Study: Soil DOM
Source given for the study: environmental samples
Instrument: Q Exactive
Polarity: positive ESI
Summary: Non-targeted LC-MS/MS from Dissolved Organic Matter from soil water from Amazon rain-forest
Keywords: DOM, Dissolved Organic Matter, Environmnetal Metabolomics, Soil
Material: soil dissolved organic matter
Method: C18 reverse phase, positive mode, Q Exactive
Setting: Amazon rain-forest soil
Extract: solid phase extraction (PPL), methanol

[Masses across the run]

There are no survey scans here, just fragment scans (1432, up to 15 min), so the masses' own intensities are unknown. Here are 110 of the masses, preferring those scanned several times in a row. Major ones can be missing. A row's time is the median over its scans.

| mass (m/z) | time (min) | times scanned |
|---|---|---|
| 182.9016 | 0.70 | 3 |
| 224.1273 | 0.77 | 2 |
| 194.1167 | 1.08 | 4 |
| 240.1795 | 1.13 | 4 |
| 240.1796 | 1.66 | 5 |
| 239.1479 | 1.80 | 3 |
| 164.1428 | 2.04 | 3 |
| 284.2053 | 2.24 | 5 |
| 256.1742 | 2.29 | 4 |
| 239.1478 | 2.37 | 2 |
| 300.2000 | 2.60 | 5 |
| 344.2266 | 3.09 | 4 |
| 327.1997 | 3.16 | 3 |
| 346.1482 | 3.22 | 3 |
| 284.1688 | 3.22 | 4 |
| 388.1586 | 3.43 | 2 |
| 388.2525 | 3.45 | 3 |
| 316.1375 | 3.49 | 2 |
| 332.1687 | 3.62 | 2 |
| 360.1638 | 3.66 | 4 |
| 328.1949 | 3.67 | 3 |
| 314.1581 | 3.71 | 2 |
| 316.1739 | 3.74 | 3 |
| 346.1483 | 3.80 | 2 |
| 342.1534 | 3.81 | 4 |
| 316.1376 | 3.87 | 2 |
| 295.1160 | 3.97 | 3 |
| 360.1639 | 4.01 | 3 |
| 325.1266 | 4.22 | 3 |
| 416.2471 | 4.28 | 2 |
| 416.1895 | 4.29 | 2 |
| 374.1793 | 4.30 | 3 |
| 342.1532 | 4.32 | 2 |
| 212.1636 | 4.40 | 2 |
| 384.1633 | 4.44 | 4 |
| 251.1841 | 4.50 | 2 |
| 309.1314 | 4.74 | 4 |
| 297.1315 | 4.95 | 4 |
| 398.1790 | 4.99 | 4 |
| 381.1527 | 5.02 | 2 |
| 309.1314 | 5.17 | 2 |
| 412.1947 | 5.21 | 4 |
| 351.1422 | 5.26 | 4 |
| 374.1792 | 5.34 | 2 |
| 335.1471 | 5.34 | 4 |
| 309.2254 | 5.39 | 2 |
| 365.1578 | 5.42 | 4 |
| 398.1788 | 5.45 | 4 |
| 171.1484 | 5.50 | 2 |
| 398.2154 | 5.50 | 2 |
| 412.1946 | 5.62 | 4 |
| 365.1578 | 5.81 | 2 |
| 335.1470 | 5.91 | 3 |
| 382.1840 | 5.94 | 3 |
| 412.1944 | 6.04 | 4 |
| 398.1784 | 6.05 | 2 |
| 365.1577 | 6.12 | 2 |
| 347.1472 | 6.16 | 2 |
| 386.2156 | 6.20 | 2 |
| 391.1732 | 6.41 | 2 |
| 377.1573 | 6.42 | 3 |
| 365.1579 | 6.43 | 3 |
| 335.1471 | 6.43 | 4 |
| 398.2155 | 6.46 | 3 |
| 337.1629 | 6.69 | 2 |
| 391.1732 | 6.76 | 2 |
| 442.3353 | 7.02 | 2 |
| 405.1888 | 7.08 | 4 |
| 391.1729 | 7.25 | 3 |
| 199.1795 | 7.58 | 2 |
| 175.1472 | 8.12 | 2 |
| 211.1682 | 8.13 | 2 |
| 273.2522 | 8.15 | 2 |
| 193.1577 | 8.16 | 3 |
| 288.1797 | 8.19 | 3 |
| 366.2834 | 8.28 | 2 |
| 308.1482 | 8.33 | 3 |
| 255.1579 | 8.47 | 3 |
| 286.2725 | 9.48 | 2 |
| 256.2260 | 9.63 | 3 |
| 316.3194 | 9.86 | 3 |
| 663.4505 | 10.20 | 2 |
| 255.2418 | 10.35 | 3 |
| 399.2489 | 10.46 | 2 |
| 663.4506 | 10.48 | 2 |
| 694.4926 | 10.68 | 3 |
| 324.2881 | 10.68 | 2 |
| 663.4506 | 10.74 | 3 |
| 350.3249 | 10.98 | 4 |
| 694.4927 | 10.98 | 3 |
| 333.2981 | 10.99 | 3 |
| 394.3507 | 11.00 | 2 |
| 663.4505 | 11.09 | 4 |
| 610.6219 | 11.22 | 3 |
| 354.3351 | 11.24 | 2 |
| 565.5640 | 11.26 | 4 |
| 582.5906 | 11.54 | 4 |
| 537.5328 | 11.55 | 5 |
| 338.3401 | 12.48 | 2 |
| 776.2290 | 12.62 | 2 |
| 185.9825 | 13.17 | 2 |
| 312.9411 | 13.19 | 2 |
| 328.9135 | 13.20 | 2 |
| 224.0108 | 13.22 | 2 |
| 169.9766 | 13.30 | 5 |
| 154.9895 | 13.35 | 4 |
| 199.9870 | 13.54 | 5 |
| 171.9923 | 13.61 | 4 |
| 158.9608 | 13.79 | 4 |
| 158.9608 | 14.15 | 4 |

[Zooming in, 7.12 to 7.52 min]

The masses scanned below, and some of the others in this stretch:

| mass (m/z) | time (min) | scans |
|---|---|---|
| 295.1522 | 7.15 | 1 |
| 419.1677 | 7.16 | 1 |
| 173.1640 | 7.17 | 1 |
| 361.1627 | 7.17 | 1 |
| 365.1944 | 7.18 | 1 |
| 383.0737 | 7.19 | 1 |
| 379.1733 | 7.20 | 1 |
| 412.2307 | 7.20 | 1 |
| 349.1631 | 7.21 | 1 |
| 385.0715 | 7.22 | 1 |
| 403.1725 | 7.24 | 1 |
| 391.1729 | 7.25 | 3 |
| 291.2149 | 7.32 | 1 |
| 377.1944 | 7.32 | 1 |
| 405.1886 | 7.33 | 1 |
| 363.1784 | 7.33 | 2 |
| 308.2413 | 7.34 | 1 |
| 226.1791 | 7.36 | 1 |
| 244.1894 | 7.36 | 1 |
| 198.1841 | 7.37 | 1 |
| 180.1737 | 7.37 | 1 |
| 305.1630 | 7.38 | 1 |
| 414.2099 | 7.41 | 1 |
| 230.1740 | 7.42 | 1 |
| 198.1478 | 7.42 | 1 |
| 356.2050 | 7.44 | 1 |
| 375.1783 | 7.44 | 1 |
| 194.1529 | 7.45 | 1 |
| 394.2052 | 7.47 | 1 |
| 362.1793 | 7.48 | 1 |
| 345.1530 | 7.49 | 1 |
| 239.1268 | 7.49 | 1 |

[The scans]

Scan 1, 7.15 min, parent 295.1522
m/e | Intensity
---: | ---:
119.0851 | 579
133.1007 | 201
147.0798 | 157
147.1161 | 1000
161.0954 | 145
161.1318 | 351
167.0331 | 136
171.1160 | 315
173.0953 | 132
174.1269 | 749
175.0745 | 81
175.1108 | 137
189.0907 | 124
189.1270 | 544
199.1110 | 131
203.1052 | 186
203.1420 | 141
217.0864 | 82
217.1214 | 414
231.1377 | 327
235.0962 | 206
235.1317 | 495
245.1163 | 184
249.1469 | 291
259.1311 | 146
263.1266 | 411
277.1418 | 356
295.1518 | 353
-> C16H23O5+; most likely C16H22O5 as [M+H]+. No structure assigned. A better scan would help confirm this. Estimated probability 0.72.
Annotated peaks: 119.0851 C9H11+ | 133.1007 C10H13+ | 147.0798 C10H11O+ | 147.1161 C11H15+ | 161.0954 C11H13O+ | 161.1318 C12H17+ | 167.0331 C8H7O4+ | 171.1160 C13H15+ | 173.0953 C12H13O+ | 175.0745 C11H11O2+ | 175.1108 C12H15O+ | 189.0907 C12H13O2+ | 189.1270 C13H17O+ | 199.1110 C14H15O+ | 203.1052 C13H15O2+ (C3H8O3 lost) | 203.1420 C14H19O+ (C2H4O4 lost) | 217.1214 C14H17O2+ (C2H6O3 lost) | 231.1377 C15H19O2+ (CH2O2 + H2O lost) | 235.0962 C13H15O4+ (C3H8O lost) | 235.1317 C14H19O3+ (C2H4O2 lost) | 245.1163 C15H17O3+ | 249.1469 C15H21O3+ (CH2O2 lost) | 259.1311 C16H19O3+ (2 H2O lost) | 263.1266 C15H19O4+ (CH4O lost) | 277.1418 C16H21O4+ (H2O lost) | 295.1518 C16H23O5+ (precursor)

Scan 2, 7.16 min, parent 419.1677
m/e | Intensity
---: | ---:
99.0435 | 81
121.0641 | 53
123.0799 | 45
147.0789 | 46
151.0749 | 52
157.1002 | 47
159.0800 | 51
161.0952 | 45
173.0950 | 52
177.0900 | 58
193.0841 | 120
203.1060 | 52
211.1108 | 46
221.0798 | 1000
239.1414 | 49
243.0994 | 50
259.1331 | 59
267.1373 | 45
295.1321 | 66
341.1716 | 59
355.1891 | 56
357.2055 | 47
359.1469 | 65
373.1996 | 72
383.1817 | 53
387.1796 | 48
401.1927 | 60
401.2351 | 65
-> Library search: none. No formula scored well. Low-mass fragments fit 151.0749 C9H11O2+, 121.0641 C8H9O+, 99.0435 C5H7O2+.

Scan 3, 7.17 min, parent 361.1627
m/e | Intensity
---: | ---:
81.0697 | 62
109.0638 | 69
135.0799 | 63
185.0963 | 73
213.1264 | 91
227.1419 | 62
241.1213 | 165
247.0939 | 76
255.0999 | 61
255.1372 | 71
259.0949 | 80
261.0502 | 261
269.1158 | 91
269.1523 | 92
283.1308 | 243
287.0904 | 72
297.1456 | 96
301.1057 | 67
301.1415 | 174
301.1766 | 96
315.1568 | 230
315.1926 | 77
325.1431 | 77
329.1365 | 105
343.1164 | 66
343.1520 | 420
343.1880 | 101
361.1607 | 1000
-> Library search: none. No formula scored well. Losses from the precursor: H2O to 343.1520, CH4O to 329.1365, CH2O2 to 315.1568, C2H4O2 to 301.1415. Low-mass fragments fit 135.0799 C9H11O+, 81.0697 C6H9+.

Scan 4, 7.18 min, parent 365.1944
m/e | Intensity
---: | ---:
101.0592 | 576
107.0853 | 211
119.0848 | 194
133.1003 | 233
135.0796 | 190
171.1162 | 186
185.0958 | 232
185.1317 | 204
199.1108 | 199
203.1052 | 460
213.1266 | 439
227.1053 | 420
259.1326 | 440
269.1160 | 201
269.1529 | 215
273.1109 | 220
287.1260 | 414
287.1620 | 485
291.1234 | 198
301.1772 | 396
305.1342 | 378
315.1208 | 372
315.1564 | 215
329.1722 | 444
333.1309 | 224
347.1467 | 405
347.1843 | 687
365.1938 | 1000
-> C20H29O6+; most likely C20H28O6 as [M+H]+. No structure assigned. Estimated probability 0.83.
Annotated peaks: 101.0592 C5H9O2+ | 107.0853 C8H11+ | 119.0848 C9H11+ | 133.1003 C10H13+ | 135.0796 C9H11O+ | 171.1162 C13H15+ | 185.0958 C13H13O+ | 185.1317 C14H17+ | 199.1108 C14H15O+ | 203.1052 C13H15O2+ | 213.1266 C15H17O+ | 259.1326 C16H19O3+ | 269.1160 C17H17O3+ | 269.1529 C18H21O2+ | 287.1260 C17H19O4+ | 287.1620 C18H23O3+ (C2H6O3 lost) | 329.1722 C20H25O4+ (2 H2O lost) | 347.1843 C20H27O5+ (H2O lost) | 365.1938 C20H29O6+ (precursor)

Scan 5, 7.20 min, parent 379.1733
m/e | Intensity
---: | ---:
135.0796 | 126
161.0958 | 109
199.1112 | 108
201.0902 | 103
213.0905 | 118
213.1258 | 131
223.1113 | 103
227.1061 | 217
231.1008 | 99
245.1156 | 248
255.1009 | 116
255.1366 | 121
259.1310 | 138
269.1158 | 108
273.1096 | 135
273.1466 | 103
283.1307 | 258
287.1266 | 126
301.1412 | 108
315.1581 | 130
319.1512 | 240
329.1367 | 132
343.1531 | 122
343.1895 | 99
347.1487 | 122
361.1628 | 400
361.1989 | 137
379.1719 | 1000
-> C20H27O7+; most likely C20H26O7 as [M+H]+. No structure assigned. Estimated probability 0.83.
Annotated peaks: 135.0796 C9H11O+ | 161.0958 C11H13O+ | 199.1112 C14H15O+ | 201.0902 C13H13O2+ | 213.0905 C14H13O2+ | 213.1258 C15H17O+ | 227.1061 C15H15O2+ | 231.1008 C14H15O3+ | 245.1156 C15H17O3+ | 255.1366 C17H19O2+ | 259.1310 C16H19O3+ | 269.1158 C17H17O3+ | 273.1466 C17H21O3+ | 283.1307 C18H19O3+ | 287.1266 C17H19O4+ (C3H8O3 lost) | 301.1412 C18H21O4+ (C2H6O3 lost) | 315.1581 C19H23O4+ (CH2O2 + H2O lost) | 329.1367 C19H21O5+ | 343.1531 C20H23O5+ (2 H2O lost) | 347.1487 C19H23O6+ (CH4O lost) | 361.1628 C20H25O6+ (H2O lost) | 379.1719 C20H27O7+ (precursor)

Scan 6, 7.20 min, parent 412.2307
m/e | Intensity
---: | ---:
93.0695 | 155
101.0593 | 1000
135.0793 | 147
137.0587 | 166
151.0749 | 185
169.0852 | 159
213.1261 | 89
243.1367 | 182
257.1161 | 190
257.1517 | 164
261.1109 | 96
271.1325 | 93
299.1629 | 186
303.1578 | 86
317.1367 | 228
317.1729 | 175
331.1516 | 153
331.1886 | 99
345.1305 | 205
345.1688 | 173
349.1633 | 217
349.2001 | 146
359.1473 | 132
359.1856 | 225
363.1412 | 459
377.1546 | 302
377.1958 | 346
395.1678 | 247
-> C21H34NO7+; most likely C21H30O7 as [M+NH4]+. No structure assigned. Estimated probability 0.89.
Annotated peaks: 93.0695 C7H9+ | 101.0593 C5H9O2+ | 135.0793 C9H11O+ | 137.0587 C8H9O2+ | 151.0749 C9H11O2+ | 169.0852 C9H13O3+ | 213.1261 C15H17O+ | 299.1629 C19H23O3+ | 303.1578 C18H23O4+ | 317.1367 C18H21O5+ | 317.1729 C19H25O4+ | 331.1516 C19H23O5+ | 331.1886 C20H27O4+ | 345.1688 C20H25O5+ | 349.1633 C19H25O6+ | 349.2001 C20H29O5+ (CH5NO2 lost)

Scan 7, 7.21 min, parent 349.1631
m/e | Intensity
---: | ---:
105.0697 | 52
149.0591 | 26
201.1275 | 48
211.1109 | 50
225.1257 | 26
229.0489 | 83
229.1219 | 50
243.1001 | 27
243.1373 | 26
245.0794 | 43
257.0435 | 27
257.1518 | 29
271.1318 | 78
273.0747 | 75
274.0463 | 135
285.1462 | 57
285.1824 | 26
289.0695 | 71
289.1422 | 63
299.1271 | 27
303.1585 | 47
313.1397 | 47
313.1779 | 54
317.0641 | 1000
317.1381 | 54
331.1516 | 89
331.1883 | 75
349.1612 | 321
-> Tentative composition C19H25O6+. Much of the strong signal is not assigned to this ion.

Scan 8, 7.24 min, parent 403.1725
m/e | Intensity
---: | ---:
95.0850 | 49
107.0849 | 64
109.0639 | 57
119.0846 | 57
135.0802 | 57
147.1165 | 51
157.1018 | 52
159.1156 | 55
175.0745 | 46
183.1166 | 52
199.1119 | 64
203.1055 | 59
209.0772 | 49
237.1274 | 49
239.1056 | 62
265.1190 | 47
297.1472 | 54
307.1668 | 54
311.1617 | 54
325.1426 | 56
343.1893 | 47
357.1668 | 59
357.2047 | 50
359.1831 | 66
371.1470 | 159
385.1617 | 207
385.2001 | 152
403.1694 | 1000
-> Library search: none. No formula scored well. Losses from the precursor: H2O to 385.1617, CH4O to 371.1470, CO2 to 359.1831, CH2O2 to 357.1668. Low-mass fragments fit 159.1156 C12H15+, 147.1165 C11H15+, 135.0802 C9H11O+, 119.0846 C9H11+, 107.0849 C8H11+, 95.0850 C7H11+.

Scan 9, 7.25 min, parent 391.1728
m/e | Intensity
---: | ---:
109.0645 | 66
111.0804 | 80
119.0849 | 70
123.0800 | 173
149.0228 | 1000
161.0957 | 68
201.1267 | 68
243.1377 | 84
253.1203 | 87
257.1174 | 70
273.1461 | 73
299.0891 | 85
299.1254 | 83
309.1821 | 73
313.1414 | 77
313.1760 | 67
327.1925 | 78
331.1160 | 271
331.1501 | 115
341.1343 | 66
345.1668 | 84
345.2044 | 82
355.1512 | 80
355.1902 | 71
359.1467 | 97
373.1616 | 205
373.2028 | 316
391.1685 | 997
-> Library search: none. No formula scored well. Losses from the precursor: H2O to 373.1616. Low-mass fragments fit 123.0800 C8H11O+, 119.0849 C9H11+, 111.0804 C7H11O+, 109.0645 C7H9O+.

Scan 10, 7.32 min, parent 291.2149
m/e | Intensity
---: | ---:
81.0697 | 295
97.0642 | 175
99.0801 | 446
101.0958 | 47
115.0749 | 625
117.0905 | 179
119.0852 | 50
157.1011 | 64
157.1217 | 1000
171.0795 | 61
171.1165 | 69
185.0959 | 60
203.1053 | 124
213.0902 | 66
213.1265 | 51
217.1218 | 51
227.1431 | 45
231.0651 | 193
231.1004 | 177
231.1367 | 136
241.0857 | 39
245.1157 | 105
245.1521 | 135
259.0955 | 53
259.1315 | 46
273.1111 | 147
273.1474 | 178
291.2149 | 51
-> Tentative composition C15H31O5+. Another ion of the same compound would help confirm this. Estimated probability 0.88.
Annotated peaks: 81.0697 C6H9+ | 97.0642 C6H9O+ | 99.0801 C6H11O+ | 101.0958 C6H13O+ | 115.0749 C6H11O2+ | 117.0905 C6H13O2+ | 119.0852 C9H11+ | 157.1011 C12H13+ | 157.1217 C9H17O2+ | 291.2149 C15H31O5+ (precursor)

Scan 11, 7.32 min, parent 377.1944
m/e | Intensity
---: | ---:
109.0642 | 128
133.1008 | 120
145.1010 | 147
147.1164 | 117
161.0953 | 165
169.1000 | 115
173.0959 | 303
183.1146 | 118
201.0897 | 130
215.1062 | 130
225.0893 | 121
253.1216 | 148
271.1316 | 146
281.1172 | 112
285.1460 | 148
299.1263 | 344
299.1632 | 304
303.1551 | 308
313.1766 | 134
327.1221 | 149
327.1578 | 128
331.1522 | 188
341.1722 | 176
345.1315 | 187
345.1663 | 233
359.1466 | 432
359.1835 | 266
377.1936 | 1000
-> Tentative composition C21H29O6+. Estimated probability 0.87.
Annotated peaks: 109.0642 C7H9O+ | 133.1008 C10H13+ | 145.1010 C11H13+ | 147.1164 C11H15+ | 161.0953 C11H13O+ | 169.1000 C13H13+ | 173.0959 C12H13O+ | 201.0897 C13H13O2+ | 215.1062 C14H15O2+ | 271.1316 C17H19O3+ | 299.1263 C18H19O4+ | 299.1632 C19H23O3+ (C2H6O3 lost) | 327.1578 C20H23O4+ | 331.1522 C19H23O5+ (C2H6O lost) | 341.1722 C21H25O4+ (2 H2O lost) | 359.1835 C21H27O5+ (H2O lost) | 377.1936 C21H29O6+ (precursor)

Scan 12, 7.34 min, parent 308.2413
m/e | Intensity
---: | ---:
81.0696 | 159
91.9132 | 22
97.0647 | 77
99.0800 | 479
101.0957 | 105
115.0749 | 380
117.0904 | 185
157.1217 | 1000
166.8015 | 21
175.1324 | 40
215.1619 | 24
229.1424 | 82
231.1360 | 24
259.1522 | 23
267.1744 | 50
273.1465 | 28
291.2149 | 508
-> C15H34NO5+; most likely C15H30O5 as [M+NH4]+. No structure assigned. Estimated probability 0.91.
Annotated peaks: 81.0696 C6H9+ | 97.0647 C6H9O+ | 99.0800 C6H11O+ | 101.0957 C6H13O+ | 115.0749 C6H11O2+ | 117.0904 C6H13O2+ | 157.1217 C9H17O2+ | 175.1324 C9H19O3+ | 291.2149 C15H31O5+ (NH3 lost)

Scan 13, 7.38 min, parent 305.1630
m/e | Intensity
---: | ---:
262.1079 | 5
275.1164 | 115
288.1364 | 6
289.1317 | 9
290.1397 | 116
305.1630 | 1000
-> C20H21N2O+; most likely C20H20N2O as [M+H]+. No structure assigned. Estimated probability 0.77.
Annotated peaks: 275.1164 C18H15N2O+ (C2H6 lost) | 288.1364 C20H18NO+ (NH3 lost) | 289.1317 C19H17N2O+ (CH4 lost) | 290.1397 C19H18N2O+• | 305.1630 C20H21N2O+ (precursor)
Structure candidates for C20H20N2O [M+H]+, most likely first: 0.12 Cc1coc2c3ccc4c(c3c3[nH]cnc3c12)CCCC4(C)C | 0.88 not listed

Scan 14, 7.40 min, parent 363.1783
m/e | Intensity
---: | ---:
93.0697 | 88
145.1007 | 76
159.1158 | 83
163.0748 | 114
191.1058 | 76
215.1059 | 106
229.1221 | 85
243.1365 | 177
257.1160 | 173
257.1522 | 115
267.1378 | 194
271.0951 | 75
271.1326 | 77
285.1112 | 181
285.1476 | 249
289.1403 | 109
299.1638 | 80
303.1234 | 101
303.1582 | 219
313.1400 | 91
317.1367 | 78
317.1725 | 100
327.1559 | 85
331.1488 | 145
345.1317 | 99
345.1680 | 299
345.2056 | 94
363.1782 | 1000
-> C20H27O6+; most likely C20H26O6 as [M+H]+. No structure assigned. Estimated probability 0.75.
Annotated peaks: 93.0697 C7H9+ | 145.1007 C11H13+ | 159.1158 C12H15+ | 163.0748 C10H11O2+ | 191.1058 C12H15O2+ | 215.1059 C14H15O2+ | 229.1221 C15H17O2+ | 243.1365 C16H19O2+ | 257.1160 C16H17O3+ | 257.1522 C17H21O2+ | 267.1378 C18H19O2+ | 271.1326 C17H19O3+ (C3H8O3 lost) | 285.1112 C17H17O4+ | 285.1476 C18H21O3+ (C2H6O3 lost) | 299.1638 C19H23O3+ (CH2O2 + H2O lost) | 303.1582 C18H23O4+ (C2H4O2 lost) | 317.1367 C18H21O5+ (C2H6O lost) | 317.1725 C19H25O4+ (CH2O2 lost) | 345.1680 C20H25O5+ (H2O lost) | 363.1782 C20H27O6+ (precursor)

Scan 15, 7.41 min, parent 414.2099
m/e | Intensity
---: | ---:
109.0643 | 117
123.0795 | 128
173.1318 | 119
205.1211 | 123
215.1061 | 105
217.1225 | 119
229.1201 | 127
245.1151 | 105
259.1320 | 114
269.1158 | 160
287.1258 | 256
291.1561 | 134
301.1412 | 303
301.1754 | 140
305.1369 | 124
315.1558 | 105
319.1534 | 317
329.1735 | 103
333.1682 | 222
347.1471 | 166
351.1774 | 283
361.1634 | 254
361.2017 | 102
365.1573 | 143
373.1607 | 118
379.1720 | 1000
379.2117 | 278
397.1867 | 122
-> Tentative composition C20H32NO8+.

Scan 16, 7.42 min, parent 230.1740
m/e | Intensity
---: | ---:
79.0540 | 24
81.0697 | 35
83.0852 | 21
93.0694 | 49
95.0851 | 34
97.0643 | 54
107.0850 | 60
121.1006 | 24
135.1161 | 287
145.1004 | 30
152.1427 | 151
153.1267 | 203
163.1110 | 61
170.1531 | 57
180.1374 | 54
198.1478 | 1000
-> C12H24NO3+; most likely C12H23NO3 as [M+H]+. No structure assigned. Estimated probability 1.00. Class: Fatty Acyls.
Annotated peaks: 93.0694 C7H9+ | 97.0643 C6H9O+ | 107.0850 C8H11+ | 135.1161 C10H15+ | 152.1427 C10H18N+ (C2H6O3 lost) | 153.1267 C10H17O+ (C2H7NO2 lost) | 163.1110 C11H15O+ | 170.1531 C10H20NO+ (C2H4O2 lost) | 180.1374 C11H18NO+ | 198.1478 C11H20NO2+ (CH4O lost)

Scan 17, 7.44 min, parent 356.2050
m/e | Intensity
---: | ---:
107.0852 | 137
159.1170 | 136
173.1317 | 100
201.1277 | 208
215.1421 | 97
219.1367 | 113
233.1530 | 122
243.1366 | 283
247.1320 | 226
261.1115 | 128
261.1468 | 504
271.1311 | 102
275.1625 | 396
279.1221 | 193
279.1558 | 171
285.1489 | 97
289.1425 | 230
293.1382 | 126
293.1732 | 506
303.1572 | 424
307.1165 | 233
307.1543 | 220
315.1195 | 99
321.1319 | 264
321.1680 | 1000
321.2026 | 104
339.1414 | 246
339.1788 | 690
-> C18H30NO6+; most likely C18H26O6 as [M+NH4]+. No structure assigned. Estimated probability 0.97.
Annotated peaks: 107.0852 C8H11+ | 159.1170 C12H15+ | 173.1317 C13H17+ | 215.1421 C15H19O+ | 219.1367 C14H19O2+ | 233.1530 C15H21O2+ | 243.1366 C16H19O2+ | 247.1320 C15H19O3+ | 261.1115 C15H17O4+ | 261.1468 C16H21O3+ | 271.1311 C17H19O3+ | 275.1625 C17H23O3+ | 279.1221 C15H19O5+ | 289.1425 C17H21O4+ | 293.1382 C16H21O5+ | 293.1732 C17H25O4+ (CH5NO2 lost) | 303.1572 C18H23O4+ (2 H2O + NH3 lost) | 321.1680 C18H25O5+ (H2O + NH3 lost) | 339.1788 C18H27O6+ (NH3 lost)

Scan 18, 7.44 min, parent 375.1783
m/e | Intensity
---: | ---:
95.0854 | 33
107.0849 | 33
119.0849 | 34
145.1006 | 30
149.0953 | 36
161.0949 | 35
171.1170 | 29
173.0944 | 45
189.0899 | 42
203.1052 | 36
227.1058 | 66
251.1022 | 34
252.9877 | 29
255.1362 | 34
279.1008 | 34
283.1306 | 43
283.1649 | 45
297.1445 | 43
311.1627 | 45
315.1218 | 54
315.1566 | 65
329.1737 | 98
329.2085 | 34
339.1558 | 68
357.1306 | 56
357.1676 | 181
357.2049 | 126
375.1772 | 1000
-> Ion formula C21H27O6+; adduct and structure open. Estimated probability 0.99.
Annotated peaks: 95.0854 C7H11+ | 107.0849 C8H11+ | 119.0849 C9H11+ | 145.1006 C11H13+ | 149.0953 C10H13O+ | 161.0949 C11H13O+ | 171.1170 C13H15+ | 173.0944 C12H13O+ | 189.0899 C12H13O2+ | 203.1052 C13H15O2+ | 227.1058 C15H15O2+ | 255.1362 C17H19O2+ | 279.1008 C18H15O3+ | 311.1627 C20H23O3+ (CH2O2 + H2O lost) | 315.1218 C18H19O5+ (C3H8O lost) | 315.1566 C19H23O4+ (C2H4O2 lost) | 329.1737 C20H25O4+ (CH2O2 lost) | 357.1676 C21H25O5+ (H2O lost) | 375.1772 C21H27O6+ (precursor)

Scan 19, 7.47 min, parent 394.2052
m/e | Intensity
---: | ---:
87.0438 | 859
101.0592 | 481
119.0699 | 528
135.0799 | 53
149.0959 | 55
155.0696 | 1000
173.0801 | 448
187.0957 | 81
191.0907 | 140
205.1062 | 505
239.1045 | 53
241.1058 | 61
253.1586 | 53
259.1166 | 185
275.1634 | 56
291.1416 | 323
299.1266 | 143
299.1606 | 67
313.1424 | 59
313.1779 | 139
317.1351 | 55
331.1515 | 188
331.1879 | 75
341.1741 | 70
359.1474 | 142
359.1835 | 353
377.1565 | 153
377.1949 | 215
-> C17H32NO9+; most likely C17H28O9 as [M+NH4]+. No structure assigned. Estimated probability 0.98. Class: Carboxylic acids and derivatives.
Annotated peaks: 87.0438 C4H7O2+ | 101.0592 C5H9O2+ | 119.0699 C5H11O3+ | 135.0799 C9H11O+ | 149.0959 C10H13O+ | 155.0696 C8H11O3+ | 173.0801 C8H13O4+ | 187.0957 C9H15O4+ | 191.0907 C8H15O5+ | 205.1062 C9H17O5+ | 259.1166 C12H19O6+ | 291.1416 C13H23O7+

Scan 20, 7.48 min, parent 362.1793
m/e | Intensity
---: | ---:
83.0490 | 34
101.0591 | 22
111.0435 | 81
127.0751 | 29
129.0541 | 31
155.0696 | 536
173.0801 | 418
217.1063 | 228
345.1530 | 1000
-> [M+NH4]+ of C16H24O8; best candidate, uncertain: 1,4,11,14-tetraoxacycloicosane-5,10,15,20-tetrone, O=C1CCCCC(=O)OCCOC(=O)CCCCC(=O)OCCO1. Estimated probability 0.54. Class: Carboxylic acids and derivatives.
Annotated peaks: 111.0435 C6H7O2+ | 155.0696 C8H11O3+ | 173.0801 C8H13O4+ | 217.1063 C10H17O5+ | 345.1530 C16H25O8+ (NH3 lost)
Structure candidates for C16H24O8 [M+NH4]+, most likely first: 0.54 1,4,11,14-tetraoxacycloicosane-5,10,15,20-tetrone, O=C1CCCCC(=O)OCCOC(=O)CCCCC(=O)OCCO1 | 0.03 1,6,11,16-tetraoxacycloicosane-2,5,12,15-tetrone, O=C1CCC(=O)OCCCCOC(=O)CCC(=O)OCCCCO1 | 0.43 not listed

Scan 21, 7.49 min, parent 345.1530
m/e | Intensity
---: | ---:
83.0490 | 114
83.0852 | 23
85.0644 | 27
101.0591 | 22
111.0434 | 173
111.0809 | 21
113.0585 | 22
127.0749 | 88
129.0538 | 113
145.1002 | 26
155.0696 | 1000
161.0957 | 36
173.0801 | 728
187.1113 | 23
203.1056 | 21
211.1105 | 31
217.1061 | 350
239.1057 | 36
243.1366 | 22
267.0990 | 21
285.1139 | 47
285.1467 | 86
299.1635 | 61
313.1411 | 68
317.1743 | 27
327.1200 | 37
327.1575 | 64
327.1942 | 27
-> Elutes with scan 20, and together they fit one molecule, C16H24O8, as [M+NH4]+ there and [M+H]+ here. Going by this scan only: Possibly a dimer of the ion at 173.0801. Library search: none. Ranked ion formulas (unconfirmed): C16H25O8+ 0.75. The first would be C16H24O8 as [M+H]+. Assuming C16H25O8+: fragments: 217.1061 C10H17O5+, 173.0801 C8H13O4+, 155.0696 C8H11O3+, 129.0538 C6H9O3+, 127.0749 C7H11O2+, 111.0434 C6H7O2+, 83.0490 C5H7O+.

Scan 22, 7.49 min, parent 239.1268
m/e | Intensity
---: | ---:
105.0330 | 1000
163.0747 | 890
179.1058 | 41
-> C13H19O4+; most likely C13H18O4 as [M+H]+. No structure assigned. Estimated probability 0.97. Class: Benzene and substituted derivatives.
Annotated peaks: 105.0330 C7H5O+ | 163.0747 C10H11O2+ (C3H8O2 lost) | 179.1058 C11H15O2+ (C2H4O2 lost)

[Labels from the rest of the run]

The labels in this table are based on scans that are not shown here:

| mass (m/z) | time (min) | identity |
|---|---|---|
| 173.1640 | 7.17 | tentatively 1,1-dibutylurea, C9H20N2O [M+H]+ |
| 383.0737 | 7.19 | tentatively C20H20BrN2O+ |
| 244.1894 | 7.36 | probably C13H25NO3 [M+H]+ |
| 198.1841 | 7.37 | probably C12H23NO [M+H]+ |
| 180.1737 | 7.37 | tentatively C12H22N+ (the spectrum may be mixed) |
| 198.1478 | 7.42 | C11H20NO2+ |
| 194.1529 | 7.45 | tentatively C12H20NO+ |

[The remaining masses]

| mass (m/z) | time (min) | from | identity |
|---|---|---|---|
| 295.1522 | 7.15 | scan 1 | probably C16H22O5 [M+H]+ |
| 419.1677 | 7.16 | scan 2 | no label |
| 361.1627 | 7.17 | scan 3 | no label |
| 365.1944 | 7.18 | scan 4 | probably C20H28O6 [M+H]+ |
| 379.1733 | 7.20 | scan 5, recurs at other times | probably C20H26O7 [M+H]+ (perhaps background, or a peak's tail) |
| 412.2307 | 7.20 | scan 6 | probably C21H30O7 [M+NH4]+ |
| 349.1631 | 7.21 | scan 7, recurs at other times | tentatively C19H25O6+ (the spectrum may be mixed) (perhaps background, or a peak's tail) |
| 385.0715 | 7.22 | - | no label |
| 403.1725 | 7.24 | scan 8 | no label |
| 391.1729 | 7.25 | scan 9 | no label |
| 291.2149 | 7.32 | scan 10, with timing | probably [M+H]+ of the molecule that gives 308.2413 (C15H30O5) |
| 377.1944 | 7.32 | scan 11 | tentatively C21H29O6+ |
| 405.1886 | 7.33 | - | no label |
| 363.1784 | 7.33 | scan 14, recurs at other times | probably C20H26O6 [M+H]+ (perhaps background, or a peak's tail) |
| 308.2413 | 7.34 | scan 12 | probably C15H30O5 [M+NH4]+ |
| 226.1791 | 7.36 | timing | probably [M+H-H2O]+ of the molecule that gives 244.1894 (C13H25NO3) |
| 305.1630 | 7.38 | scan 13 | probably C20H20N2O [M+H]+ |
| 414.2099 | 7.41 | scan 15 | tentatively C20H32NO8+ |
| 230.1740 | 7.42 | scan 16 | probably C12H23NO3 [M+H]+ |
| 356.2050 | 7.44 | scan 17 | probably C18H26O6 [M+NH4]+ |
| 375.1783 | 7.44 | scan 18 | C21H27O6+ |
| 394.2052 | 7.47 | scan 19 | probably C17H28O9 [M+NH4]+ |
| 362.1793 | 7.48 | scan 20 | tentatively 1,4,11,14-tetraoxacycloicosane-5,10,15,20-tetrone, C16H24O8 [M+NH4]+, usually a lab contaminant |
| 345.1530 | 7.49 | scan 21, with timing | probably [M+H]+ of the molecule that gives 362.1793 (C16H24O8), usually a lab contaminant |
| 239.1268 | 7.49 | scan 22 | probably C13H18O4 [M+H]+ |

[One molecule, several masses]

- At 7.34 min, 2 masses probably come from one molecule, C15H30O5: 308.2413 [M+NH4]+ and 291.2149 [M+H]+.
- At 7.36 min, 2 masses probably come from one molecule, C13H25NO3: 244.1894 [M+H]+ and 226.1791 [M+H-H2O]+.
- At 7.48 min, 2 masses probably come from one molecule, tentatively 1,4,11,14-tetraoxacycloicosane-5,10,15,20-tetrone (C16H24O8), usually a lab contaminant: 362.1793 [M+NH4]+ and 345.1530 [M+H]+.